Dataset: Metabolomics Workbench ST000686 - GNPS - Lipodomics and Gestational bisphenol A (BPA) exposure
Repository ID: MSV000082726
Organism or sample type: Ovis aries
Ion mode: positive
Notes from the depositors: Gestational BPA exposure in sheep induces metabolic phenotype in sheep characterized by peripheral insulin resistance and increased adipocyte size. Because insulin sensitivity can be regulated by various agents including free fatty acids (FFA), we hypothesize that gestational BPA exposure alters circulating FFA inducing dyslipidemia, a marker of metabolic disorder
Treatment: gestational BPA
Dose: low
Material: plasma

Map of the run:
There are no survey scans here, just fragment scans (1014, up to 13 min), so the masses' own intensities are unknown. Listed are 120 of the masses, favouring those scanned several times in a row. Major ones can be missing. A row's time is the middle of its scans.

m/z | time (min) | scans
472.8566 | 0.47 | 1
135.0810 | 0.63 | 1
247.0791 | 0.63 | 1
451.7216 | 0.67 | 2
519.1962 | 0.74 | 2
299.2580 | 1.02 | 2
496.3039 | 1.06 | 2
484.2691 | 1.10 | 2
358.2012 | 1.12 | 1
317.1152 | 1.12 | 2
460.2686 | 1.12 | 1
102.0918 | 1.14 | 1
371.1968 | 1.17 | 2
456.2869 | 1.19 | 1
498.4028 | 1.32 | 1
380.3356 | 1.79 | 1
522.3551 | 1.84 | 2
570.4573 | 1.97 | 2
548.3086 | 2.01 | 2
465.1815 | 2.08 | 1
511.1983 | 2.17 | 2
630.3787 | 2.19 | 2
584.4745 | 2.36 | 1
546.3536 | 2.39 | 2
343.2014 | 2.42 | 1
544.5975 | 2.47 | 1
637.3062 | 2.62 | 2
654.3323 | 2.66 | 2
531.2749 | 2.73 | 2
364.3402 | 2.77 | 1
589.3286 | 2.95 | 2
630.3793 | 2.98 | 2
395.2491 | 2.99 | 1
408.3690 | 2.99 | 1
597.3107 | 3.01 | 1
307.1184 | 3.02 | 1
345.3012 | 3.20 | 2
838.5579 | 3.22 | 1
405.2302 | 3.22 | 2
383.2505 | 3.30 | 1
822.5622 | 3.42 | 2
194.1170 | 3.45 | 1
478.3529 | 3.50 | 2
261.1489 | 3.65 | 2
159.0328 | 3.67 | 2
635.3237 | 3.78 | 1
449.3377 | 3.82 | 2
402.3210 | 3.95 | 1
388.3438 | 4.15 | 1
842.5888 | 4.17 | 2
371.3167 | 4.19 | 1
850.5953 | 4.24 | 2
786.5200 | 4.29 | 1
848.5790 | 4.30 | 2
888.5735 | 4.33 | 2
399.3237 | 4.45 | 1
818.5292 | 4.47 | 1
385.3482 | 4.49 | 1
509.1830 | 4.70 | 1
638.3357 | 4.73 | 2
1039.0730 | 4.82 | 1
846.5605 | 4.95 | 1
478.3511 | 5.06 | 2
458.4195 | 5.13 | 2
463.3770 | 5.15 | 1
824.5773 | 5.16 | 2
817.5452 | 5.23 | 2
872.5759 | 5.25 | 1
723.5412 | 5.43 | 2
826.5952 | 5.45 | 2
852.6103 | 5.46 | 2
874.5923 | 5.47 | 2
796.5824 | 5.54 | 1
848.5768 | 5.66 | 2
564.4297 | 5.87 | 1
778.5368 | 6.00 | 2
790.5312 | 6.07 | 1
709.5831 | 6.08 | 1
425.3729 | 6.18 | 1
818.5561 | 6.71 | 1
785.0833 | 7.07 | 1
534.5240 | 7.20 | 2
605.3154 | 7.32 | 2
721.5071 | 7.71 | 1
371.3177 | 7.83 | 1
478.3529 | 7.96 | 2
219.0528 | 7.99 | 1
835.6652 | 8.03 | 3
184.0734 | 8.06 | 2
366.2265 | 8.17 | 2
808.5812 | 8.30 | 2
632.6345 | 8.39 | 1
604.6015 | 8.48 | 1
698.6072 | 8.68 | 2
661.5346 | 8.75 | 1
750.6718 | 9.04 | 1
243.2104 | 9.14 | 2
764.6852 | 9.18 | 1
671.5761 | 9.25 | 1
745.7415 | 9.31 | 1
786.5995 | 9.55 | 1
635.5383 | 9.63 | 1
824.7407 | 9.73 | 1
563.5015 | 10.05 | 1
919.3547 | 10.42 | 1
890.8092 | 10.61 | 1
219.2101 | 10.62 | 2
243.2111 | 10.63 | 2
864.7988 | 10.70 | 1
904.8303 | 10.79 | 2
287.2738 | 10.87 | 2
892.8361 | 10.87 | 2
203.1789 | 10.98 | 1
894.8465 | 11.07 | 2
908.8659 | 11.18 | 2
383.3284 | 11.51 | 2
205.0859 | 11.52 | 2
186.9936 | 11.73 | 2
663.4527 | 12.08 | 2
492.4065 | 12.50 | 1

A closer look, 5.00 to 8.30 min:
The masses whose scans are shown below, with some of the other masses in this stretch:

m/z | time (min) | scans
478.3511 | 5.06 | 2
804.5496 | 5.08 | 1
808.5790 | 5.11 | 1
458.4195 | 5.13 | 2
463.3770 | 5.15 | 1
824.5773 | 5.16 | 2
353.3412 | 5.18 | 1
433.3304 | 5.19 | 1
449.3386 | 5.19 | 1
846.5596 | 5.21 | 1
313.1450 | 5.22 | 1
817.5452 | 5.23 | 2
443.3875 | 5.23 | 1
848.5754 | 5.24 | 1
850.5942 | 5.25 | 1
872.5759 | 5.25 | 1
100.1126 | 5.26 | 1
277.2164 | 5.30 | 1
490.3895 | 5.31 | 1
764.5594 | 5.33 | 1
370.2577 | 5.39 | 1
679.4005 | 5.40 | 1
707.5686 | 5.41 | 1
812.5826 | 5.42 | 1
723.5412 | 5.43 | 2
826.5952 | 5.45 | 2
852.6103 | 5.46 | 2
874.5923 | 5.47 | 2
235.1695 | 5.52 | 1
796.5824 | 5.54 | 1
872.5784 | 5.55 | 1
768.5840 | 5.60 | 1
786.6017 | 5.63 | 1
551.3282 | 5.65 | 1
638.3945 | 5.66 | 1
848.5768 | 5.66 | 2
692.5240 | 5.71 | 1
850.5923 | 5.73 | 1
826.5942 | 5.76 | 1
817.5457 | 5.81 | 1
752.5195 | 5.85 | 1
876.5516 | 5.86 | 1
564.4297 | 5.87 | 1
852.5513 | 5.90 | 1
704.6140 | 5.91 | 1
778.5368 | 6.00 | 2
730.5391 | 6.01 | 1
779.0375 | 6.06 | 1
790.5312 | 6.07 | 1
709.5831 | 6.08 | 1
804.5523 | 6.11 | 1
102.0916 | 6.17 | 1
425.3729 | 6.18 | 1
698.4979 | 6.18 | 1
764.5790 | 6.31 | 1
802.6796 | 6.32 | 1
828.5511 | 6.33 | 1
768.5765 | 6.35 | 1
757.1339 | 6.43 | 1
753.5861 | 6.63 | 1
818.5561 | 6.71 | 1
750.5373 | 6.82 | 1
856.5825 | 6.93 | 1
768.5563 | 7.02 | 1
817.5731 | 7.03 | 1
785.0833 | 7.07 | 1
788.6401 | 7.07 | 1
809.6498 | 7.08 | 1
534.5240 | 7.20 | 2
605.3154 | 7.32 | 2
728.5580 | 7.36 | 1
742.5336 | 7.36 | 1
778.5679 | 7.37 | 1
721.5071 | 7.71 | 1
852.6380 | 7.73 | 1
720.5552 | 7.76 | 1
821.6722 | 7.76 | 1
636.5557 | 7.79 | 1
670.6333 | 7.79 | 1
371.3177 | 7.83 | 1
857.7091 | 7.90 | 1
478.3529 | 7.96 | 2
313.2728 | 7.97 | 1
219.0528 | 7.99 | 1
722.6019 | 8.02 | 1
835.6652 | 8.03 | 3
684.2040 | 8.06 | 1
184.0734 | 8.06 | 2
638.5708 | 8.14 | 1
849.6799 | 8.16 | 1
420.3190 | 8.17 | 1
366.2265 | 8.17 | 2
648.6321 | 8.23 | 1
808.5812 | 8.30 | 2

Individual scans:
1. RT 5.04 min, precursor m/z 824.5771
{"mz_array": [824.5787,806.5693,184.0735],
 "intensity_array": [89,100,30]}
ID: Probably PC 38:5;O, C46H82NO9P, as [M+H]+. This ion alone may not settle the call.
Peaks: 184.0735 C5H15NO4P+ | 806.5693 C46H81NO8P+ (loss of H2O) | 824.5787 precursor

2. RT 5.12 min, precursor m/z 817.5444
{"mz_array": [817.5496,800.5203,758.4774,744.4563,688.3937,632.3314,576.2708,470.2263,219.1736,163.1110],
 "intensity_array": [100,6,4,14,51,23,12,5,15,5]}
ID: Ion formula probably C48H73N4O7+. This scan alone may not settle the call.
Peaks: 163.1110 C11H15O+ | 219.1736 C15H23O+ | 470.2263 C25H32N3O6+ | 576.2708 C32H38N3O7+ | 632.3314 C36H46N3O7+ (loss of C12H27N) | 688.3937 C40H54N3O7+ (loss of C8H19N) | 744.4563 C44H62N3O7+ (loss of C4H11N) | 758.4774 C45H64N3O7+ (loss of C3H9N) | 800.5203 C48H70N3O7+ (loss of NH3) | 817.5496 precursor

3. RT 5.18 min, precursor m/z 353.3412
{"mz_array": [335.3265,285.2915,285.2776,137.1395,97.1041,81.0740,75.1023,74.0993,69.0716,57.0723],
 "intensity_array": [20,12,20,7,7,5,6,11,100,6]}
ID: The ion is C23H45O2+. This scan alone may not settle the call.

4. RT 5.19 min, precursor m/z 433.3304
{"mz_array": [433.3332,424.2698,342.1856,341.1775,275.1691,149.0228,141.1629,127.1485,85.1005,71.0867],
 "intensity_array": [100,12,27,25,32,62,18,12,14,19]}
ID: C27H45O4+; most likely C27H44O4 as [M+H]+. No structure assigned.
Peaks: 71.0867 C5H11+ | 85.1005 C6H13+ | 127.1485 C9H19+ | 141.1629 C10H21+ | 149.0228 C8H5O3+ | 433.3332 precursor

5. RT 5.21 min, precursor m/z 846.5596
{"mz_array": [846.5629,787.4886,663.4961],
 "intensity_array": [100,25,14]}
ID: Appears at about the same time as scan 1, and together they fit one molecule, C46H82NO9P, as [M+H]+ there and [M+Na]+ here. Probably PC 38:5;O, C46H82NO9P, as [M+Na]+.
Peaks: 787.4886 C43H73NaO9P+ (loss of C3H9N) | 846.5629 precursor

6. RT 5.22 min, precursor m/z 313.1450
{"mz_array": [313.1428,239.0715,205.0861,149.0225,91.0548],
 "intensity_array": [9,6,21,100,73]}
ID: The ion is C19H21O4+. May be an in-source fragment.
Peaks: 91.0548 C7H7+ | 149.0225 C8H5O3+ (loss of C11H16O) | 205.0861 C12H13O3+ (loss of C7H8O) | 239.0715 C15H11O3+ (loss of C4H10O) | 313.1428 precursor

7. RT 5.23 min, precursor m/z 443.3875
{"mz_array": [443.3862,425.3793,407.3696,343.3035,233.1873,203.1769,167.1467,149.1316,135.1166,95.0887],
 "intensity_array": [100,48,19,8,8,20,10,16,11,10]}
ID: The ion is C30H51O2+. Class: Prenol lipids.
Peaks: 135.1166 C10H15+ | 149.1316 C11H17+ | 407.3696 C30H47+ (loss of 2 H2O) | 425.3793 C30H49O+ (loss of H2O) | 443.3862 precursor

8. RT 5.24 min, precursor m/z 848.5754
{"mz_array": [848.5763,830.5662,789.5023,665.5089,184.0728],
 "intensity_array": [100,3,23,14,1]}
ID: Probably PC 38:4;O, C46H84NO9P, as [M+Na]+.
Peaks: 789.5023 C43H75NaO9P+ (loss of C3H9N) | 830.5662 C46H82NNaO8P+ (loss of H2O) | 848.5763 precursor

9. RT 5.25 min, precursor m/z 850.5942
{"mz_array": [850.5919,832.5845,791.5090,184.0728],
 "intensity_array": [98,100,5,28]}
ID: Tentatively the lipid PC 40:6;O (C48H84NO9P, [M+H]+).
Peaks: 184.0728 C5H15NO4P+ | 832.5845 C48H83NO8P+ (loss of H2O) | 850.5919 precursor

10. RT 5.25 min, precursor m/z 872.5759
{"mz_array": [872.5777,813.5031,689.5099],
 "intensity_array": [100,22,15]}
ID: Elutes with scan 9, and together they fit one molecule, C48H84NO9P, as [M+H]+ there and [M+Na]+ here. Probably PC 40:6;O, C48H84NO9P, as [M+Na]+.
Peaks: 813.5031 C45H75NaO9P+ (loss of C3H9N) | 872.5777 precursor

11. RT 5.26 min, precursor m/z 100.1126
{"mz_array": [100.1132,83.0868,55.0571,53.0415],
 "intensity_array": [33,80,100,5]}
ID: The ion is C6H14N+.

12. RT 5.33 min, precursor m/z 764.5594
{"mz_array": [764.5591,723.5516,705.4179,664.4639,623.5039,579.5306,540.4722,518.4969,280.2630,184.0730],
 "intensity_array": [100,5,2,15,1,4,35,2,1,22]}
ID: Lipid: PC O-36:6 (C44H78NO7P, [M+H]+).
Peaks: 184.0730 C5H15NO4P+ | 280.2630 C18H34NO+ | 664.4639 C38H67NO6P+ (loss of C6H12O) | 764.5591 precursor

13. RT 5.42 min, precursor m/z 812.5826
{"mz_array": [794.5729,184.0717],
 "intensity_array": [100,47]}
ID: C45H83NO9P+; most likely C45H82NO9P as [M+H]+. No structure assigned. Class: Glycerophospholipids.
Peaks: 184.0717 C5H15NO4P+ | 794.5729 C45H81NO8P+ (loss of H2O)

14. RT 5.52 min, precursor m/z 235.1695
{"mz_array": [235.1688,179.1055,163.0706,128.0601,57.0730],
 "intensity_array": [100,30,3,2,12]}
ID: C15H23O2+; most likely C15H22O2 as [M+H]+. No structure assigned.
Ranked candidates for C15H22O2 [M+H]+: Petasol, C=C(C)C1CC2(C)C(=CC1=O)CCC(O)C2C, p=35% | 3,5-Ditert-butyl-4-hydroxybenzaldehyde, CC(C)(C)c1cc(C=O)cc(C(C)(C)C)c1O, p=14% | none of these, p=51%
Peaks: 179.1055 C11H15O2+ (loss of C4H8) | 235.1688 precursor

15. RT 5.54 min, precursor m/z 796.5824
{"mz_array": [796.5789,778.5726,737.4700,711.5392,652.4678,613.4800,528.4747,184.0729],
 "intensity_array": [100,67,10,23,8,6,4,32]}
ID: C45H83NO8P+; most likely C45H82NO8P as [M+H]+. No structure assigned. Class: Glycerophospholipids.
Peaks: 184.0729 C5H15NO4P+ | 528.4747 C35H62NO2+ | 652.4678 C37H67NO6P+ (loss of C8H16O2) | 778.5726 C45H81NO7P+ (loss of H2O) | 796.5789 precursor

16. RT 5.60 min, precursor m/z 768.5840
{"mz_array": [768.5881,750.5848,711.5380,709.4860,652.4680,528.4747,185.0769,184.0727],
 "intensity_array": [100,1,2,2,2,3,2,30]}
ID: [M+H]+ of PC O-36:4, C44H82NO7P.
Peaks: 184.0727 C5H15NO4P+ | 528.4747 C35H62NO2+ | 652.4680 C37H67NO6P+ (loss of C7H16O) | 750.5848 C44H81NO6P+ (loss of H2O) | 768.5881 precursor

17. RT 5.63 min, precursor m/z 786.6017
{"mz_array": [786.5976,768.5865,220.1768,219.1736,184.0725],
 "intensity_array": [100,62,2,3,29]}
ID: The ion is C44H85NO8P+.
Peaks: 184.0725 C5H15NO4P+ | 219.1736 C15H23O+ | 768.5865 C44H83NO7P+ (loss of H2O) | 786.5976 precursor

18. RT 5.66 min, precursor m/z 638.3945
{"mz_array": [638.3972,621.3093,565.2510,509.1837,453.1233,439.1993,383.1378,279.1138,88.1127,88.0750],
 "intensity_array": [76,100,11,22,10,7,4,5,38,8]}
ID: Low-mass fragments fit 88.1127 C5H14N+, 88.0750 C4H10NO+. Formula: undetermined. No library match.

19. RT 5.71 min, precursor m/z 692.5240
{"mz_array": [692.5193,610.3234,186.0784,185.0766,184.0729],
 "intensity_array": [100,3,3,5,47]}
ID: Level 3: PC 29:0 | C37H74NO8P | [M+H]+.
Peaks: 184.0729 C5H15NO4P+ | 692.5193 precursor

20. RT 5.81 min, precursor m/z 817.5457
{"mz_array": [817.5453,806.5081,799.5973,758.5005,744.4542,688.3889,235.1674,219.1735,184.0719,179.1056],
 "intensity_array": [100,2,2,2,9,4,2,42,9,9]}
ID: The ion is C48H73N4O7+. Class: Benzene and substituted derivatives.
Ranked candidates for C48H69N3O7 [M+NH4]+: CC(C)(C)c1cc(Cn2c(=O)n(Cc3cc(C(C)(C)C)c(O)c(C(C)(C)C)c3)c(=O)n(Cc3cc(C(C)(C)C)c(O)c(C(C)(C)CO)c3)c2=O)cc(C(C)(C)C)c1O (in silico), p=8% | CC(C)(C)c1cc(Cn2c(=O)n(Cc3cc(C(C)(C)C)c(O)c(C(C)(C)C)c3)c(=O)n(Cc3cc(C(C)(C)C)c(O)c(C(C)(C)C)c3O)c2=O)cc(C(C)(C)C)c1O (in silico), p=6% | none of these, p=86%
Peaks: 179.1056 C11H15O2+ | 184.0719 C7H10N3O3+ | 219.1735 C15H23O+ | 744.4542 C44H62N3O7+ (loss of C4H11N) | 758.5005 C47H68NO7+ (loss of CH5N3) | 817.5453 precursor

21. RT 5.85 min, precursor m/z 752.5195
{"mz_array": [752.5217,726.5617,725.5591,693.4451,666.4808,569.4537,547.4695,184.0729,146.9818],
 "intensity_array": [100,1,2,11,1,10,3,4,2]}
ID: C40H76NNaO8P+; most likely C40H76NO8P as [M+Na]+. No structure assigned. Class: Glycerophospholipids.
Peaks: 146.9818 C2H5NaO4P+ | 693.4451 C37H67NaO8P+ (loss of C3H9N) | 752.5217 precursor

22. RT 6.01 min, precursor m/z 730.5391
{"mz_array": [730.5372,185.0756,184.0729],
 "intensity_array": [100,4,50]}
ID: PC 32:2, C40H76NO8P, [M+H]+; phosphatidylcholine by its class-specific fragments.
Peaks: 184.0729 C5H15NO4P+ | 730.5372 precursor

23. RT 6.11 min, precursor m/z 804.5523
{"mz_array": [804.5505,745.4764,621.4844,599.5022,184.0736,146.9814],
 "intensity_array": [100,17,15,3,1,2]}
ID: C44H80NNaO8P+; most likely C44H80NO8P as [M+Na]+. No structure assigned. Class: Glycerophospholipids.
Peaks: 146.9814 C2H5NaO4P+ | 745.4764 C41H71NaO8P+ (loss of C3H9N) | 804.5505 precursor

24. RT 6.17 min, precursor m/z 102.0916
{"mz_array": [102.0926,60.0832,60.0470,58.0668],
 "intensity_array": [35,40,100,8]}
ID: Ion formula probably C5H12NO+.

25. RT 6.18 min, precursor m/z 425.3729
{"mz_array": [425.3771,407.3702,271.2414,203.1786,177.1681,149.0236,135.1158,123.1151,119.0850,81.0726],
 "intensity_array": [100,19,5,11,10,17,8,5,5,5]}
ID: Formula: undetermined. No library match.

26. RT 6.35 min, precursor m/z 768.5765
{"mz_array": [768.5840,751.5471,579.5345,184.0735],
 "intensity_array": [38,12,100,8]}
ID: C40H83NO10P+; most likely C40H79O10P as [M+NH4]+. No structure assigned. Class: Glycerophospholipids.
Peaks: 184.0735 C5H15NO4P+ | 579.5345 C37H71O4+ | 751.5471 C40H80O10P+ (loss of NH3)

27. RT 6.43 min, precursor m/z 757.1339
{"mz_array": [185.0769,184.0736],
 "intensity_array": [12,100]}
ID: Candidate ion formulas, none certain: C36H30NaO17+ 0.15. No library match.

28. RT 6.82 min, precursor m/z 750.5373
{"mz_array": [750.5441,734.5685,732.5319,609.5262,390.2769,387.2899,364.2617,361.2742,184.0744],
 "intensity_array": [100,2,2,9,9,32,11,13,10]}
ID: The ion is C43H77NO7P+. Class: Glycerophospholipids.
Peaks: 361.2742 C23H37O3+ | 387.2899 C25H39O3+ | 609.5262 C41H69O3+ (loss of C2H8NO4P) | 732.5319 C43H75NO6P+ (loss of H2O) | 750.5441 precursor

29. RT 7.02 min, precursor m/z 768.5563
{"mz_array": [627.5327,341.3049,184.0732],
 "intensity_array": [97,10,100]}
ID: The ion is C43H79NO8P+.
Peaks: 184.0732 C5H15NO4P+ | 341.3049 C21H41O3+ | 627.5327 C41H71O4+ (loss of C2H8NO4P)

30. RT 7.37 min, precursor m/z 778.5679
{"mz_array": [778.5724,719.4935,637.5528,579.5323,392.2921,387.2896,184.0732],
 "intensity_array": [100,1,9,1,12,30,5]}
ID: The ion is C45H81NO7P+. Class: Glycerophospholipids.
Peaks: 184.0732 C5H15NO4P+ | 387.2896 C25H39O3+ | 579.5323 C37H71O4+ (loss of C8H10NO3P) | 778.5724 precursor

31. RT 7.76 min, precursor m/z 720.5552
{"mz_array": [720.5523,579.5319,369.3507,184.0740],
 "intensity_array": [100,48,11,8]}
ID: The ion is C39H79NO8P+. Class: Glycerophospholipids.
Peaks: 369.3507 C27H45+ | 579.5319 C37H71O4+ (loss of C2H8NO4P) | 720.5523 precursor

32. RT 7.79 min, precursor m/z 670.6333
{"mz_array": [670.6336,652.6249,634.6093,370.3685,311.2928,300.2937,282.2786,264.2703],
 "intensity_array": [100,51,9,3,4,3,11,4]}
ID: The ion is C41H84NO5+.
Peaks: 264.2703 C18H34N+ | 282.2786 C18H36NO+ | 311.2928 C20H39O2+ | 370.3685 C23H48NO2+ | 634.6093 C41H80NO3+ (loss of 2 H2O) | 652.6249 C41H82NO4+ (loss of H2O) | 670.6336 precursor

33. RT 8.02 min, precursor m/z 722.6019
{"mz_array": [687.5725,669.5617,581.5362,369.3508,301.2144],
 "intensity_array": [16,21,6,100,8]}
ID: [M+NH4]+ of CE 20:4;O2, C47H76O4.
Peaks: 301.2144 C20H29O2+ | 369.3508 C27H45+ | 669.5617 C47H73O2+ (loss of 2 H2O + NH3) | 687.5725 C47H75O3+ (loss of H2O + NH3)

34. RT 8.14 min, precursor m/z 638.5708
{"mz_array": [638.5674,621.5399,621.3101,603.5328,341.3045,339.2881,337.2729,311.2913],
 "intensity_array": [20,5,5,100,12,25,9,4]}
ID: Lipid: DG 36:2 (C39H72O5, [M+NH4]+).
Peaks: 337.2729 C21H37O3+ | 339.2881 C21H39O3+ | 341.3045 C21H41O3+ | 603.5328 C39H71O4+ (loss of H2O + NH3) | 621.5399 C39H73O5+ (loss of NH3) | 638.5674 precursor

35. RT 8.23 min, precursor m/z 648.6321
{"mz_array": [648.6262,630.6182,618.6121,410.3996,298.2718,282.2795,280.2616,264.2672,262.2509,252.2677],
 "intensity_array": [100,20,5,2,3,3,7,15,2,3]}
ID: Fragments are those of a ceramide. Mass fits Cer 18:1;O2/24:1, C42H81NO3, as [M+H]+.
Peaks: 252.2677 C17H34N+ | 262.2509 C18H32N+ | 264.2672 C18H34N+ | 280.2616 C18H34NO+ | 282.2795 C18H36NO+ | 298.2718 C18H36NO2+ | 410.3996 C26H52NO2+ | 630.6182 C42H80NO2+ (loss of H2O) | 648.6262 precursor

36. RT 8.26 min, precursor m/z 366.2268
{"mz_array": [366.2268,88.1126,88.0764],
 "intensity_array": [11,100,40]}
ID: Candidate ion formulas, none certain: C20H32NO5+ 0.73. Assuming C20H32NO5+: fragments: 88.1126 C5H14N+, 88.0764 C4H10NO+. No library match.

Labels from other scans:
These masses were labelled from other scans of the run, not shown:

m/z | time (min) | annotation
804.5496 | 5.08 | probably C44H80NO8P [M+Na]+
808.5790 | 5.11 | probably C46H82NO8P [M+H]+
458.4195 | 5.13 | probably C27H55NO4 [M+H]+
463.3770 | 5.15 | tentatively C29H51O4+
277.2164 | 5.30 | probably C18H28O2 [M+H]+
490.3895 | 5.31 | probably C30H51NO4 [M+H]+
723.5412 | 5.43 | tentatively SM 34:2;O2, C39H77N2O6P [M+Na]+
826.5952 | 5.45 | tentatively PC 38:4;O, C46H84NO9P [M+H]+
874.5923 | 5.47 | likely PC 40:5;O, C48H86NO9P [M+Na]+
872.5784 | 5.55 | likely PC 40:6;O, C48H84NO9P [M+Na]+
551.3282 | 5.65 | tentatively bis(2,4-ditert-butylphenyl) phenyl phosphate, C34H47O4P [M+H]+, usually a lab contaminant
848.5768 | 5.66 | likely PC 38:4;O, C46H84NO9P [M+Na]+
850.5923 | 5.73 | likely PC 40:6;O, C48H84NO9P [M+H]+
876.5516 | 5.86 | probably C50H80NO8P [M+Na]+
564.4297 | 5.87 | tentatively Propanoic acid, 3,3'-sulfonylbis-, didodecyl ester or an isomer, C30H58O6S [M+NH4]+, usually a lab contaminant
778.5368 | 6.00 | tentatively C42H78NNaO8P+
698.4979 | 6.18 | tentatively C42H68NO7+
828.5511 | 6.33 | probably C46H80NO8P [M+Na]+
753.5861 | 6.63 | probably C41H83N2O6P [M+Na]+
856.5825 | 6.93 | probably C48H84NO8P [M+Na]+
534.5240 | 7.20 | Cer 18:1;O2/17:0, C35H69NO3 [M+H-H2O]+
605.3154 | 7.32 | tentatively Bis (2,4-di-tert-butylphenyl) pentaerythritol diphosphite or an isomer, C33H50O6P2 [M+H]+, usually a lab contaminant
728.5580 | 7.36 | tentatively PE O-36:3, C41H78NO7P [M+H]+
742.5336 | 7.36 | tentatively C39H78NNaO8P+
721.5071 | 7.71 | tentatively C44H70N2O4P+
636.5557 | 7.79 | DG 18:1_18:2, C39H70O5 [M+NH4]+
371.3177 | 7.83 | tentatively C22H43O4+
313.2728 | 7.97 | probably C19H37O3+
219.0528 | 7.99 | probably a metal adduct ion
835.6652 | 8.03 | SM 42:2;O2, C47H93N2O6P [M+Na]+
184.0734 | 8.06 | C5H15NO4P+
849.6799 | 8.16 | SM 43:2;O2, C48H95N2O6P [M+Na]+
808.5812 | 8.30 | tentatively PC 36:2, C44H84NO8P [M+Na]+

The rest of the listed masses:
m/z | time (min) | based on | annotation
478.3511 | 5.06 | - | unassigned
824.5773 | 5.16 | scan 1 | likely PC 38:5;O, C46H82NO9P [M+H]+
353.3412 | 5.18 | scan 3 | probably C23H45O2+
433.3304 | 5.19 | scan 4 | probably C27H44O4 [M+H]+
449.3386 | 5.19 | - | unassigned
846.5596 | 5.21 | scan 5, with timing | probably [M+Na]+ of the molecule that gives 824.5773 (likely PC 38:5;O)
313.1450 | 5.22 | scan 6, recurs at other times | C19H21O4+ (perhaps background, or a peak's tail)
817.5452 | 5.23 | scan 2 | tentatively C48H73N4O7+
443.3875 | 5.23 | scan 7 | C30H51O2+
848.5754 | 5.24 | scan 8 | likely PC 38:4;O, C46H84NO9P [M+Na]+
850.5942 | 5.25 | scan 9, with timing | probably [M+H]+ of the molecule that gives 872.5759 (likely PC 40:6;O)
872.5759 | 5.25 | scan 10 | likely PC 40:6;O, C48H84NO9P [M+Na]+
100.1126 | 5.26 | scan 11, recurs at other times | probably C6H14N+ (perhaps background, or a peak's tail)
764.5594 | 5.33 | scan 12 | PC O-36:6, C44H78NO7P [M+H]+
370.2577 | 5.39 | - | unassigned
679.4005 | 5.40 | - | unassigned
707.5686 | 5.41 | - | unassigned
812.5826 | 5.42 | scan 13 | probably C45H82NO9P [M+H]+
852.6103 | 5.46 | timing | probably [M+H]+ of the molecule that gives 874.5923 (likely PC 40:5;O)
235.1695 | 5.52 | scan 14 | probably C15H22O2 [M+H]+
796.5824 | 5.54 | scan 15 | probably C45H82NO8P [M+H]+
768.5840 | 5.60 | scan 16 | PC O-36:4, C44H82NO7P [M+H]+
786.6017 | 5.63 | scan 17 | C44H85NO8P+
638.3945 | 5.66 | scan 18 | unassigned
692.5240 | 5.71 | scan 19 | PC 29:0, C37H74NO8P [M+H]+
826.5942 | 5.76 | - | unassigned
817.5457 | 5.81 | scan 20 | C48H73N4O7+
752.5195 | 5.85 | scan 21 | probably C40H76NO8P [M+Na]+
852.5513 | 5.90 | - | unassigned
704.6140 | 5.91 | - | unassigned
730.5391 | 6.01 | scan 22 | PC 32:2, C40H76NO8P [M+H]+
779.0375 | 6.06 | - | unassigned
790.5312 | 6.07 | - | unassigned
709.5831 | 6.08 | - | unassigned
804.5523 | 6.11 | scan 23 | probably C44H80NO8P [M+Na]+
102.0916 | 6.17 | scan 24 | tentatively C5H12NO+
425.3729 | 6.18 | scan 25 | unassigned
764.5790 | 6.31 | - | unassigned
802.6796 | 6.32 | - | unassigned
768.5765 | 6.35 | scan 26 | probably C40H79O10P [M+NH4]+
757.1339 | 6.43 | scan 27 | unassigned
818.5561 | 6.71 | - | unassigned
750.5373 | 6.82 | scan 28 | C43H77NO7P+
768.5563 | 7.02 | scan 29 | C43H79NO8P+
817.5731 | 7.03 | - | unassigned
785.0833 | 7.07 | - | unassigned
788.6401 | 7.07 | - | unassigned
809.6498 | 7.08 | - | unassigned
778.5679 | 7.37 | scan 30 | C45H81NO7P+
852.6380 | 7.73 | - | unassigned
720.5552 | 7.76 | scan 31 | C39H79NO8P+
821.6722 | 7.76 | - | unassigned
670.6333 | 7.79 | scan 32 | C41H84NO5+
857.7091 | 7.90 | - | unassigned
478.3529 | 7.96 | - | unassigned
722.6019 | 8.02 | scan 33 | CE 20:4;O2, C47H76O4 [M+NH4]+
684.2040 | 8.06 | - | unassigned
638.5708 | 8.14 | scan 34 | DG 36:2, C39H72O5 [M+NH4]+
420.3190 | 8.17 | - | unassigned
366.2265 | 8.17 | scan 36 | unassigned
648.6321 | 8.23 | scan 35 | Cer 18:1;O2/24:1, C42H81NO3 [M+H]+

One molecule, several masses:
- At 5.16 min, 2 masses probably come from one molecule, likely PC 38:5;O (C46H82NO9P): 824.5773 [M+H]+ and 846.5596 [M+Na]+.
- At 5.25 min, 2 masses probably come from one molecule, likely PC 40:6;O (C48H84NO9P): 872.5759 [M+Na]+ and 850.5942 [M+H]+.
- At 5.47 min, 2 masses probably come from one molecule, likely PC 40:5;O (C48H86NO9P): 874.5923 [M+Na]+ and 852.6103 [M+H]+.